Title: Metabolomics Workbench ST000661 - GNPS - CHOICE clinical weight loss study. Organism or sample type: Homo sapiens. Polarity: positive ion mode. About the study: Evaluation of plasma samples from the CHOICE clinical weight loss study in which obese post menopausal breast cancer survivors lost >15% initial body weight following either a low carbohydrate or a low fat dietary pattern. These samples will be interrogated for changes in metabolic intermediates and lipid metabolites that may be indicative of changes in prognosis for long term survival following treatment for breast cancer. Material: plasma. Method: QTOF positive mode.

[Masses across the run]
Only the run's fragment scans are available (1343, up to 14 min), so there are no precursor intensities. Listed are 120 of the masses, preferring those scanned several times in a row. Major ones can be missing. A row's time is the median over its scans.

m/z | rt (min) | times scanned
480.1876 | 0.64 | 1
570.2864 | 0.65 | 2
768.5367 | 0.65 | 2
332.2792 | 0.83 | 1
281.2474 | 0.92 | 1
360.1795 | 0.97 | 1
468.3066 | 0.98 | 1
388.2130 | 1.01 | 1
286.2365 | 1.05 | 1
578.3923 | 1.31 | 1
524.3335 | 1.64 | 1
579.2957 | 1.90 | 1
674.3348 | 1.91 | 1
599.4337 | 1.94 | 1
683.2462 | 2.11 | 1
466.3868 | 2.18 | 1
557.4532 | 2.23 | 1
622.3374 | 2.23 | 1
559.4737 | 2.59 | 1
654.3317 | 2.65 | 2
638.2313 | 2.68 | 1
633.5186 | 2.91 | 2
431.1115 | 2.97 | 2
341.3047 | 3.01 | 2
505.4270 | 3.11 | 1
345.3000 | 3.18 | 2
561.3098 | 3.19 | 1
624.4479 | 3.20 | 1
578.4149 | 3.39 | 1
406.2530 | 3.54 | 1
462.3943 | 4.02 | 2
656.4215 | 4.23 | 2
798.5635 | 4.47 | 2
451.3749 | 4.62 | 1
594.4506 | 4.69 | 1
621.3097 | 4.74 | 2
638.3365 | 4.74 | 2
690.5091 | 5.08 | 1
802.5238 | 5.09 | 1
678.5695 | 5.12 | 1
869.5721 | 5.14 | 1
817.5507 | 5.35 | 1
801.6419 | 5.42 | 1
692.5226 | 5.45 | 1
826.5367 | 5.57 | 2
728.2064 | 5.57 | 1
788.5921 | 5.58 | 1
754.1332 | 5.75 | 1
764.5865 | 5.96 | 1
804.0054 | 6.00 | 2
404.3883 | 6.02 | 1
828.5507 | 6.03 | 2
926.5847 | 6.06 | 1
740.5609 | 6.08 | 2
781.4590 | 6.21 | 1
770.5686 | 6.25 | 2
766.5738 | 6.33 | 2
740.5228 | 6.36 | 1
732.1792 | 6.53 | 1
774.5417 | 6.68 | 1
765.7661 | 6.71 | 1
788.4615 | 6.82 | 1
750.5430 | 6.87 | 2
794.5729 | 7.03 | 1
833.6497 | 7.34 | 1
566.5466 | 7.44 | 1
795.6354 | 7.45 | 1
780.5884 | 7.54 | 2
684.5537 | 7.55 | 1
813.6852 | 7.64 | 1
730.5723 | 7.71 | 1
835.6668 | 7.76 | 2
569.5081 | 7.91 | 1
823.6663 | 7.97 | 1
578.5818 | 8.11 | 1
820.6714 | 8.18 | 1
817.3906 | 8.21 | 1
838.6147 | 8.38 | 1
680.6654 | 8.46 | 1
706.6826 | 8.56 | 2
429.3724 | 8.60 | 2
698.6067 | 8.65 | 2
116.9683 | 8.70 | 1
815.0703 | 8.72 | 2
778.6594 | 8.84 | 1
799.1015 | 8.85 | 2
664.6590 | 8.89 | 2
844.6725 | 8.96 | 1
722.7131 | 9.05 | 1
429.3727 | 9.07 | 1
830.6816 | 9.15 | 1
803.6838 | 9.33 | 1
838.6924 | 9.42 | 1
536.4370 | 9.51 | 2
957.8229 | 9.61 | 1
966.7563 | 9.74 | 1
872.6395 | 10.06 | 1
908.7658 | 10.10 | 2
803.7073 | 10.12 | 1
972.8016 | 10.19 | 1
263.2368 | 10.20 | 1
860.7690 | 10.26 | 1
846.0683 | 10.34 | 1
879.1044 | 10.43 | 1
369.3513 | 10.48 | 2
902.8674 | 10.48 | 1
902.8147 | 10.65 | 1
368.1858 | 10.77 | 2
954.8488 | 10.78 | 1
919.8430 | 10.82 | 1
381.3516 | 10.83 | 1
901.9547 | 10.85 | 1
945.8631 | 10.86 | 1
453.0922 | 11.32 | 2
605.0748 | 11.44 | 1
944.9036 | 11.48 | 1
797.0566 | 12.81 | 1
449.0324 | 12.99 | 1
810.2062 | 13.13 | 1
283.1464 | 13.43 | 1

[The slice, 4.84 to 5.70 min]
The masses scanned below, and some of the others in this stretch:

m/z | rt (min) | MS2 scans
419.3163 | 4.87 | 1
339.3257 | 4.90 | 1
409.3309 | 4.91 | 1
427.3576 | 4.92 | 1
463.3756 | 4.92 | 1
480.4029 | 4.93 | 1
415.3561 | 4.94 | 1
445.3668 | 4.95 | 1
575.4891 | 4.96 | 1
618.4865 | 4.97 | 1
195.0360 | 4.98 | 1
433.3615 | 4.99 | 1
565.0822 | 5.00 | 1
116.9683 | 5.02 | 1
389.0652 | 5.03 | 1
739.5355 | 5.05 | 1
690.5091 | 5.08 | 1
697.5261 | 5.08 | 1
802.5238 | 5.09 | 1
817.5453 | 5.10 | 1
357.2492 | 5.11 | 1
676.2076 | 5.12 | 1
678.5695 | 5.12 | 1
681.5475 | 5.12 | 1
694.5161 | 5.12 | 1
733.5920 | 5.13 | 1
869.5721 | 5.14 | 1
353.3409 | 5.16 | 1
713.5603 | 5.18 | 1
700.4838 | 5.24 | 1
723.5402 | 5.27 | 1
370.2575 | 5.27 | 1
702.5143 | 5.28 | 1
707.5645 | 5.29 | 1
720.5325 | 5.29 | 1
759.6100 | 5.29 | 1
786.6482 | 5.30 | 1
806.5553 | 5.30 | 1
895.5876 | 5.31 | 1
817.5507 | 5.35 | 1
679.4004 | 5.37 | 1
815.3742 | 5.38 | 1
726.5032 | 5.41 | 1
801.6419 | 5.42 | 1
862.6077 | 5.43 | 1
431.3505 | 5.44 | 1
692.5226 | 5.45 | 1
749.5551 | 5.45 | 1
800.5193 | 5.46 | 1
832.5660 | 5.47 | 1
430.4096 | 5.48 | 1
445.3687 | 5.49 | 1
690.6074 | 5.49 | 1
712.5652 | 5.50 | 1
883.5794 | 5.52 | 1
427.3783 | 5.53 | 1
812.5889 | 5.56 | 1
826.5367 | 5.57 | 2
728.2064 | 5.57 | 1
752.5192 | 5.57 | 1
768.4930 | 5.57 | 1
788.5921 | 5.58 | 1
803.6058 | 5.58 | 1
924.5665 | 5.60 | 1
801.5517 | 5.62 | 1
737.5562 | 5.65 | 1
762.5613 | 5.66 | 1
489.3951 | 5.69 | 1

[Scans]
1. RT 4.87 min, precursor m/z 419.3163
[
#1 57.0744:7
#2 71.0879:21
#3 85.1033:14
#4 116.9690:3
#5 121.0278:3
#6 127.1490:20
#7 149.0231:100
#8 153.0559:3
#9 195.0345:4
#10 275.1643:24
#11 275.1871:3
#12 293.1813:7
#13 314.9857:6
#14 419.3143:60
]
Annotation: Ion formula probably C26H43O4+. (p = 0.87). Likely class: Benzene and substituted derivatives. A better scan would help confirm this.
Structure candidates for C26H42O4 [M+H]+, most likely first:
Diisononyl phthalate, CC(C)CCCCCCOC(=O)c1ccccc1C(=O)OCCCCCCC(C)C: 0.27
Dinonyl phthalate, CCCCCCCCCOC(=O)c1ccccc1C(=O)OCCCCCCCCC: 0.05
bis(2,6-dimethylheptan-2-yl) benzene-1,2-dicarboxylate, CC(C)CCCC(C)(C)OC(=O)c1ccccc1C(=O)OC(C)(C)CCCC(C)C: 0.04
Octyl decyl phthalate, CCCCCCCCCCOC(=O)c1ccccc1C(=O)OCCCCCCCC: 0.04
bis(2,6-dimethylheptan-2-yl) benzene-1,4-dicarboxylate, CC(C)CCCC(C)(C)OC(=O)c1ccc(C(=O)OC(C)(C)CCCC(C)C)cc1: 0.03
something else: 0.57

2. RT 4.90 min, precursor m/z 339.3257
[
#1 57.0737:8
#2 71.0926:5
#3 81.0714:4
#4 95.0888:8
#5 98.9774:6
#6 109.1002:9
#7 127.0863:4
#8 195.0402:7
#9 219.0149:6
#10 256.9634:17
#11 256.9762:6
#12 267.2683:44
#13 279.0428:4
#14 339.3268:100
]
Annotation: Ion formula probably C22H43O2+. A better scan would help confirm this.

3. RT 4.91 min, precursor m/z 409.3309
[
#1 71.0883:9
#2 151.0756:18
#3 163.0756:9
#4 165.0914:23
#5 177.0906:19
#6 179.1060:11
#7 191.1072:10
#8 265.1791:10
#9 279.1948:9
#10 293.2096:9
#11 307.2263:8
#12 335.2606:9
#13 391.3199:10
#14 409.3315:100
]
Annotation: Neutral losses: H2O to 391.3199. Ion formula probably C25H45O4+. A better scan would help confirm this. (p = 0.69)

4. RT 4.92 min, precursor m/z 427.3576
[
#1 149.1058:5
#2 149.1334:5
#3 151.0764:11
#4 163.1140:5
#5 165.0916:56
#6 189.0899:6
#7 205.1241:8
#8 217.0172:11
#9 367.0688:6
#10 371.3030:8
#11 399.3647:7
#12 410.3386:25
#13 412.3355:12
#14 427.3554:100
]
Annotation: Neutral losses: CO to 399.3647. Fragment formulas: 165.0916 C10H13O2+, 151.0764 C9H11O2+. Ion formula probably C29H47O2+. (p = 0.52).
Structure candidates for C29H46O2 [M+H]+, most likely first:
CC(C)=CCCC(C)=CCCC(C)CCCC1(C)CCc2c(C)c(O)c(C)c(C)c2O1: 0.16
Cc1c(C)c2c(c(C)c1O)CCC(C)(CCCC(C)CC=CC(C)C=CCC(C)C)O2: 0.05
something else: 0.79

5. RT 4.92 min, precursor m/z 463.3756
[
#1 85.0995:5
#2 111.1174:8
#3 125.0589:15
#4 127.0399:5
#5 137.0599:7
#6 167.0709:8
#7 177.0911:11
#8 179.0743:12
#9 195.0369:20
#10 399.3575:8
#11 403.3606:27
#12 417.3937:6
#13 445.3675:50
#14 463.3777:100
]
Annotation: Neutral losses: H2O to 445.3675. Likely formula C29H50O4 ([M+H]+, ion C29H51O4+). A better scan would help confirm this. (p = 0.80).
Structure candidates for C29H50O4 [M+H]+, most likely first:
CC1=C(C)C(=O)C2(CCC(C)(O)CCCC(C)CCCC(C)CCCC(C)C)OC2(C)C1=O: 0.11
Alpha-Tocospiro A, CC(=O)C1(O)C(C)=C(C)C(=O)C12CCC(C)(CCCC(C)CCCC(C)CCCC(C)C)O2: 0.10
CC1=C(CCC(C)(O)CCCC(C)CCCC(C)CCCC(C)C)C(=O)C2(C)OC2(C)C1=O: 0.10
CC(=O)C12OC(C)(CCCC(C)CCCC(C)CCCC(C)C)CCC1(O)C(=O)C(C)=C2C: 0.05
CC1=C2CCC(C)(CCCC(C)CCCC(C)CCCC(C)C)OC23OC3(C)C(C)(O)C1=O: 0.03
something else: 0.61

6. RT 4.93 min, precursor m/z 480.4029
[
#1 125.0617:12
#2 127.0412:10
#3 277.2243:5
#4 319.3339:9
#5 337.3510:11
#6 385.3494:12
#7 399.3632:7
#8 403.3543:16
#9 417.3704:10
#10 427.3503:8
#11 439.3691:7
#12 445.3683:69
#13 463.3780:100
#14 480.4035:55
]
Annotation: Appears at about the same time as scan 5, and together they fit one molecule, C29H50O4, as [M+H]+ there and [M+NH4]+ here. That would make the ion C29H54NO4+.

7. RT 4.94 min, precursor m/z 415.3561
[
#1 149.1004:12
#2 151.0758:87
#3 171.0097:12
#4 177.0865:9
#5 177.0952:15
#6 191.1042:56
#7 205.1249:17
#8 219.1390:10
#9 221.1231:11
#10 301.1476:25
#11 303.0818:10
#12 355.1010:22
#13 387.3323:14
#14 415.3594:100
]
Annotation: Ion formula probably C28H47O2+. A better scan would help confirm this.

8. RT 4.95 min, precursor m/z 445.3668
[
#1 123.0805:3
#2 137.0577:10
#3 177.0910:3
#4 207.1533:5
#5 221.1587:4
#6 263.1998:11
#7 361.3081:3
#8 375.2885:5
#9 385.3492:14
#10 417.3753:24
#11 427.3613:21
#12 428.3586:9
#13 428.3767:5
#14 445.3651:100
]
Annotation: Ion formula probably C29H49O3+.

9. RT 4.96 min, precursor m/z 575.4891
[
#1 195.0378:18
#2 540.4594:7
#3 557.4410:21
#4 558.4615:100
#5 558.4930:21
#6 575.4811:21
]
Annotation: Neutral losses: NH3 to 558.4615. Candidate ion formulas, none certain: C34H63N4O3+ 0.60. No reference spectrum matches.

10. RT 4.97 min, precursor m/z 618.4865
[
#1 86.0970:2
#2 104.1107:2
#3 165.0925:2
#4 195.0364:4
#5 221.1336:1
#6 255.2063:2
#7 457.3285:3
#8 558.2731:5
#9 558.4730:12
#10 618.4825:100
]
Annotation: Fragments: 221.1336 C17H17+, 86.0970 C5H12N+. Ion formula probably C34H69NO6P+.

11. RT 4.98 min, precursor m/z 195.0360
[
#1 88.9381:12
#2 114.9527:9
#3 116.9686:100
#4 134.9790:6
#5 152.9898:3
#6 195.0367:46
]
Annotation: Reads as inorganic or metal-containing ion. (p = 0.80)

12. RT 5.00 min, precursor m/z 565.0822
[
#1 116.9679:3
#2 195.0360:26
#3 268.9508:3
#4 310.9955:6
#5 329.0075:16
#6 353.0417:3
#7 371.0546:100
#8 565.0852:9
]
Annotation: Candidate ion formulas, none certain: C27H22N2O8PS+ 0.13. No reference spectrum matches.

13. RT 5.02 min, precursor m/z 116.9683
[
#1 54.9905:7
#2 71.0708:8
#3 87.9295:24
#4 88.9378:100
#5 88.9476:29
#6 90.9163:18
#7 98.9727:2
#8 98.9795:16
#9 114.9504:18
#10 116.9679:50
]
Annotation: Reads as inorganic or metal-containing ion. (p = 0.80)

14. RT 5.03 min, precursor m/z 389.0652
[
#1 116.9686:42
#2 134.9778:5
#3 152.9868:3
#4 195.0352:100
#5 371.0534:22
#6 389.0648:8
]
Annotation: The ion at 195.0352 would be the monomer if this is a proton-bound dimer. Formula: undetermined. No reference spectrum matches.

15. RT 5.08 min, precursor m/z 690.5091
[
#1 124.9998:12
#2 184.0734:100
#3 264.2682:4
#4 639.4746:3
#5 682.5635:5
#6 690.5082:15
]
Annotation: [M+H]+ of PC 29:1, C37H72NO8P (rule-based lipid annotation). Sum composition; the individual chains are not resolved.

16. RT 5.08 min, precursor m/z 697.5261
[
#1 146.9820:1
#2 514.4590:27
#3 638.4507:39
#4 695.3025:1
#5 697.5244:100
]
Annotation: [M+Na]+ of SM 32:1;O2, C37H75N2O6P. (p = 0.97)

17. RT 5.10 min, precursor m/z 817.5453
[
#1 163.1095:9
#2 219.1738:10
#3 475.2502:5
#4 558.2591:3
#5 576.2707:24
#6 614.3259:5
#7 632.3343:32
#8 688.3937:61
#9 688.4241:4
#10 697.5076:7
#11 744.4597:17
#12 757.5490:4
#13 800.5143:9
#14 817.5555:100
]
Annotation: Ion formula probably C46H78N2O8P+. Another ion of the same compound would help confirm this. (p = 0.61)

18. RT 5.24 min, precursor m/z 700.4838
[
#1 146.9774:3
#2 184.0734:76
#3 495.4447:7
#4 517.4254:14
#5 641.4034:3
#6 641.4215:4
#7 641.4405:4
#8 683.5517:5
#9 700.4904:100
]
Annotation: Ion formula C36H72NNaO8P+; adduct and structure open. (p = 0.99) Likely class: Glycerophospholipids.

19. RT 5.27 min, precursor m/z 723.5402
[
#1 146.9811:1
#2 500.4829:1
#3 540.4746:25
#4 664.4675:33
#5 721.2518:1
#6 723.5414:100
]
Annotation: Neutral losses: C3H9N to 664.4675. Peaks explained: 664.4675 C36H68NNaO6P+, 540.4746 C34H63NNaO2+. A weak lead: SM 34:2;O2, C39H77N2O6P, [M+Na]+. (p = 0.55)

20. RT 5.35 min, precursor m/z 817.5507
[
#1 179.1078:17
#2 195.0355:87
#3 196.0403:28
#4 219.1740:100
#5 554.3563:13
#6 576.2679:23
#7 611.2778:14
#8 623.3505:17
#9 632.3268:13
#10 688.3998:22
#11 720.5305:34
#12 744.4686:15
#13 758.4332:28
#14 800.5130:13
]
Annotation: Ion formula probably C48H73N4O7+. A better scan would help confirm this. (p = 0.71)

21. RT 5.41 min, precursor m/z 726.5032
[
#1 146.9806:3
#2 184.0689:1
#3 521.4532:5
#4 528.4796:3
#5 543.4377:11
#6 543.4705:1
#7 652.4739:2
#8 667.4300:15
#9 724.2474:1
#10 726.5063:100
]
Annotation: Fragment formulas: 667.4300 C35H65NaO8P+, 543.4377 C33H60NaO4+. [M+Na]+ of PC 30:1, C38H74NO8P. (p = 0.96)

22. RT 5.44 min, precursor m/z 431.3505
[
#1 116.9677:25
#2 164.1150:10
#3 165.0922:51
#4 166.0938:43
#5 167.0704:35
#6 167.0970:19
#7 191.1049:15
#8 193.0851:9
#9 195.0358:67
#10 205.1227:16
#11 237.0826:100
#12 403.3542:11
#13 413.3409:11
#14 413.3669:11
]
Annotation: Neutral losses: H2O to 413.3409. Ion formula C28H47O3+; adduct and structure open. A better scan would help confirm this.

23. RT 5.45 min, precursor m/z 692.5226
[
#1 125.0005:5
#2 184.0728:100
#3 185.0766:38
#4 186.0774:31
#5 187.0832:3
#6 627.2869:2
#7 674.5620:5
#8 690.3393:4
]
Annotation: Assigned ions: 184.0728 C5H15NO4P+, 125.0005 C2H6O4P+. Fragments are those of a phosphatidylcholine. Mass fits PC 29:0, C37H74NO8P, as [M+H]+. Only the total of carbons and double bonds is known.

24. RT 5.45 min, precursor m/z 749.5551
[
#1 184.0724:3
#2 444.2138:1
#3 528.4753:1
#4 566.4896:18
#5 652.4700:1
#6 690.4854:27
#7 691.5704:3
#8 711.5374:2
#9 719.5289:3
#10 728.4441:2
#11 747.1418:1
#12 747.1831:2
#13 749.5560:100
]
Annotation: Likely formula C41H79N2O6P ([M+Na]+, ion C41H79N2NaO6P+). (p = 0.97) Likely class: Sphingolipids.

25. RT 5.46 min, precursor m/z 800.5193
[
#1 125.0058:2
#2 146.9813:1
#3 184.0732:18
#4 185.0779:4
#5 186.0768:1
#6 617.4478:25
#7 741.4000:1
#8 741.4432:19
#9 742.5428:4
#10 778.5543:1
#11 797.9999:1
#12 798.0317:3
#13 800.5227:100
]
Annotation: A weak lead: PC 36:6, C44H76NO8P, [M+Na]+. (p = 0.58)

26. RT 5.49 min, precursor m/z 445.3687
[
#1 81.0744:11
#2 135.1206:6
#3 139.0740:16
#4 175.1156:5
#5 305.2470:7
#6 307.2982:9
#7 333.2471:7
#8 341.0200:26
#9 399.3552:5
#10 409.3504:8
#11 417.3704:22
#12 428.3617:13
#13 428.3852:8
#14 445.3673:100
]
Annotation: Neutral losses: 2 H2O to 409.3504. Ion formula C29H49O3+; adduct and structure open. A better scan would help confirm this.

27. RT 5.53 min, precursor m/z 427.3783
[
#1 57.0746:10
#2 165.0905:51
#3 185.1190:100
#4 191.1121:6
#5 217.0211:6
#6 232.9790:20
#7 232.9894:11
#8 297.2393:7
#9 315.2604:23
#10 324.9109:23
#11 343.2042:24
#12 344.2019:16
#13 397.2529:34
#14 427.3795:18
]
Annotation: Likely formula C26H50O4 ([M+H]+, ion C26H51O4+).

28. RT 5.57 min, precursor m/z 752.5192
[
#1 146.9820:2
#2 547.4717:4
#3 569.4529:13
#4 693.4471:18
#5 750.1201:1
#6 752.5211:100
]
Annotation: Likely formula C40H76NO8P ([M+Na]+, ion C40H76NNaO8P+). (p = 0.98) Likely class: Glycerophospholipids.

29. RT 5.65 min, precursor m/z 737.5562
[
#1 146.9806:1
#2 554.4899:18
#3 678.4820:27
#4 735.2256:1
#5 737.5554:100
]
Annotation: Peaks explained: 678.4820 C37H70NNaO6P+, 554.4899 C35H65NNaO2+. Likely formula C40H79N2O6P ([M+Na]+, ion C40H79N2NaO6P+). (p = 0.99)

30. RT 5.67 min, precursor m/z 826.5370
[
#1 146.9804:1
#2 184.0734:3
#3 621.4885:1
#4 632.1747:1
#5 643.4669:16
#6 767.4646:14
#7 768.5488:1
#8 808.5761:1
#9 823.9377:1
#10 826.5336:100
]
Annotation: Likely formula C46H78NO8P ([M+Na]+, ion C46H78NNaO8P+). (p = 0.99) Likely class: Glycerophospholipids.

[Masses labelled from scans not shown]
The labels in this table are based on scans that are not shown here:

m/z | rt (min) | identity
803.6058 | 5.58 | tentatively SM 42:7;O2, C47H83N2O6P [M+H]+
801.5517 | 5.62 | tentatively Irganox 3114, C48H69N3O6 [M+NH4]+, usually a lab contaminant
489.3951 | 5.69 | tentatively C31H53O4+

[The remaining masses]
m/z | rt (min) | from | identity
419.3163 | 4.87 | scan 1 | tentatively C26H43O4+
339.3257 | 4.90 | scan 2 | tentatively C22H43O2+
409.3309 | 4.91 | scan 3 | tentatively C25H45O4+
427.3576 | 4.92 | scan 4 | tentatively C29H47O2+
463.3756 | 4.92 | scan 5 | probably C29H50O4 [M+H]+
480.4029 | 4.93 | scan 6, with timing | probably [M+NH4]+ of the molecule that gives 463.3756 (C29H50O4)
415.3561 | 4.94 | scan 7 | tentatively C28H47O2+
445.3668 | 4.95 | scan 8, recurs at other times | tentatively C29H49O3+ (perhaps background, or a peak's tail)
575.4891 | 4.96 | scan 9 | unlabelled
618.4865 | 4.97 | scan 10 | tentatively C34H69NO6P+
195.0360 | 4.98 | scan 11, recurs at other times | probably an inorganic or metal-containing ion (perhaps background, or a peak's tail)
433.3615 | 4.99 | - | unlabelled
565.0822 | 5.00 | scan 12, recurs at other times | unlabelled (perhaps background, or a peak's tail)
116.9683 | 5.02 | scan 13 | probably an inorganic or metal-containing ion
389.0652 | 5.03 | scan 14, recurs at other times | unlabelled (perhaps background, or a peak's tail)
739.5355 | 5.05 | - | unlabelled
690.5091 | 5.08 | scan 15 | PC 29:1, C37H72NO8P [M+H]+
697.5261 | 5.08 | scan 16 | SM 32:1;O2, C37H75N2O6P [M+Na]+
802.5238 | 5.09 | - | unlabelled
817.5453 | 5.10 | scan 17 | tentatively C46H78N2O8P+
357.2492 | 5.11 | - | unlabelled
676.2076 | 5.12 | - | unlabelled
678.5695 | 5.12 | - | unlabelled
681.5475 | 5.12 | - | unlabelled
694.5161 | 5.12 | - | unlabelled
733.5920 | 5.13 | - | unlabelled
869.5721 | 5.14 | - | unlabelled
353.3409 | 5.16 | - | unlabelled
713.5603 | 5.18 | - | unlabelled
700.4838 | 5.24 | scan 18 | C36H72NNaO8P+
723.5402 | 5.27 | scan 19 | tentatively SM 34:2;O2, C39H77N2O6P [M+Na]+
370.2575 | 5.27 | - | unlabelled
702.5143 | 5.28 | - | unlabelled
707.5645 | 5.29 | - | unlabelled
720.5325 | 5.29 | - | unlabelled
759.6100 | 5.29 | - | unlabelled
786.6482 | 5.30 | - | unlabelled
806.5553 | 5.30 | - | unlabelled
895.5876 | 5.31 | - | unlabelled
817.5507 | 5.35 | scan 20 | tentatively C48H73N4O7+
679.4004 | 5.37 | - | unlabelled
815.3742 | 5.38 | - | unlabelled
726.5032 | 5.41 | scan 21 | PC 30:1, C38H74NO8P [M+Na]+
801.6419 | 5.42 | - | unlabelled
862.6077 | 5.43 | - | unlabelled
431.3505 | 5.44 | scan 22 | probably C28H47O3+
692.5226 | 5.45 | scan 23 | PC 29:0, C37H74NO8P [M+H]+
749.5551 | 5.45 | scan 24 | probably C41H79N2O6P [M+Na]+
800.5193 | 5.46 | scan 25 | tentatively PC 36:6, C44H76NO8P [M+Na]+
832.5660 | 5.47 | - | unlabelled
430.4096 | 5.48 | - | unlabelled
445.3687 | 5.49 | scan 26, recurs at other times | probably C29H49O3+ (perhaps background, or a peak's tail)
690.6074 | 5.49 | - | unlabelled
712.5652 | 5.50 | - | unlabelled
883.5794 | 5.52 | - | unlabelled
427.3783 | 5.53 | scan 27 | probably C26H50O4 [M+H]+
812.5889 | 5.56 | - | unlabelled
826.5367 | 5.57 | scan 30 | probably C46H78NO8P [M+Na]+
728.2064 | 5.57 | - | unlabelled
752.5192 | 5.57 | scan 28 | probably C40H76NO8P [M+Na]+
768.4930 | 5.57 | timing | probably [M+K]+ of the molecule that gives 752.5192 (C40H76NO8P)
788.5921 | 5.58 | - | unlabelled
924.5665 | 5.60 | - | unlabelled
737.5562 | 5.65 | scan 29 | probably C40H79N2O6P [M+Na]+
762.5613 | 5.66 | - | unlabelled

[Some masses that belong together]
- At 4.92 min, 2 masses probably come from one molecule, C29H50O4: 463.3756 [M+H]+ and 480.4029 [M+NH4]+.
- At 5.57 min, 2 masses probably come from one molecule, C40H76NO8P: 752.5192 [M+Na]+ and 768.4930 [M+K]+.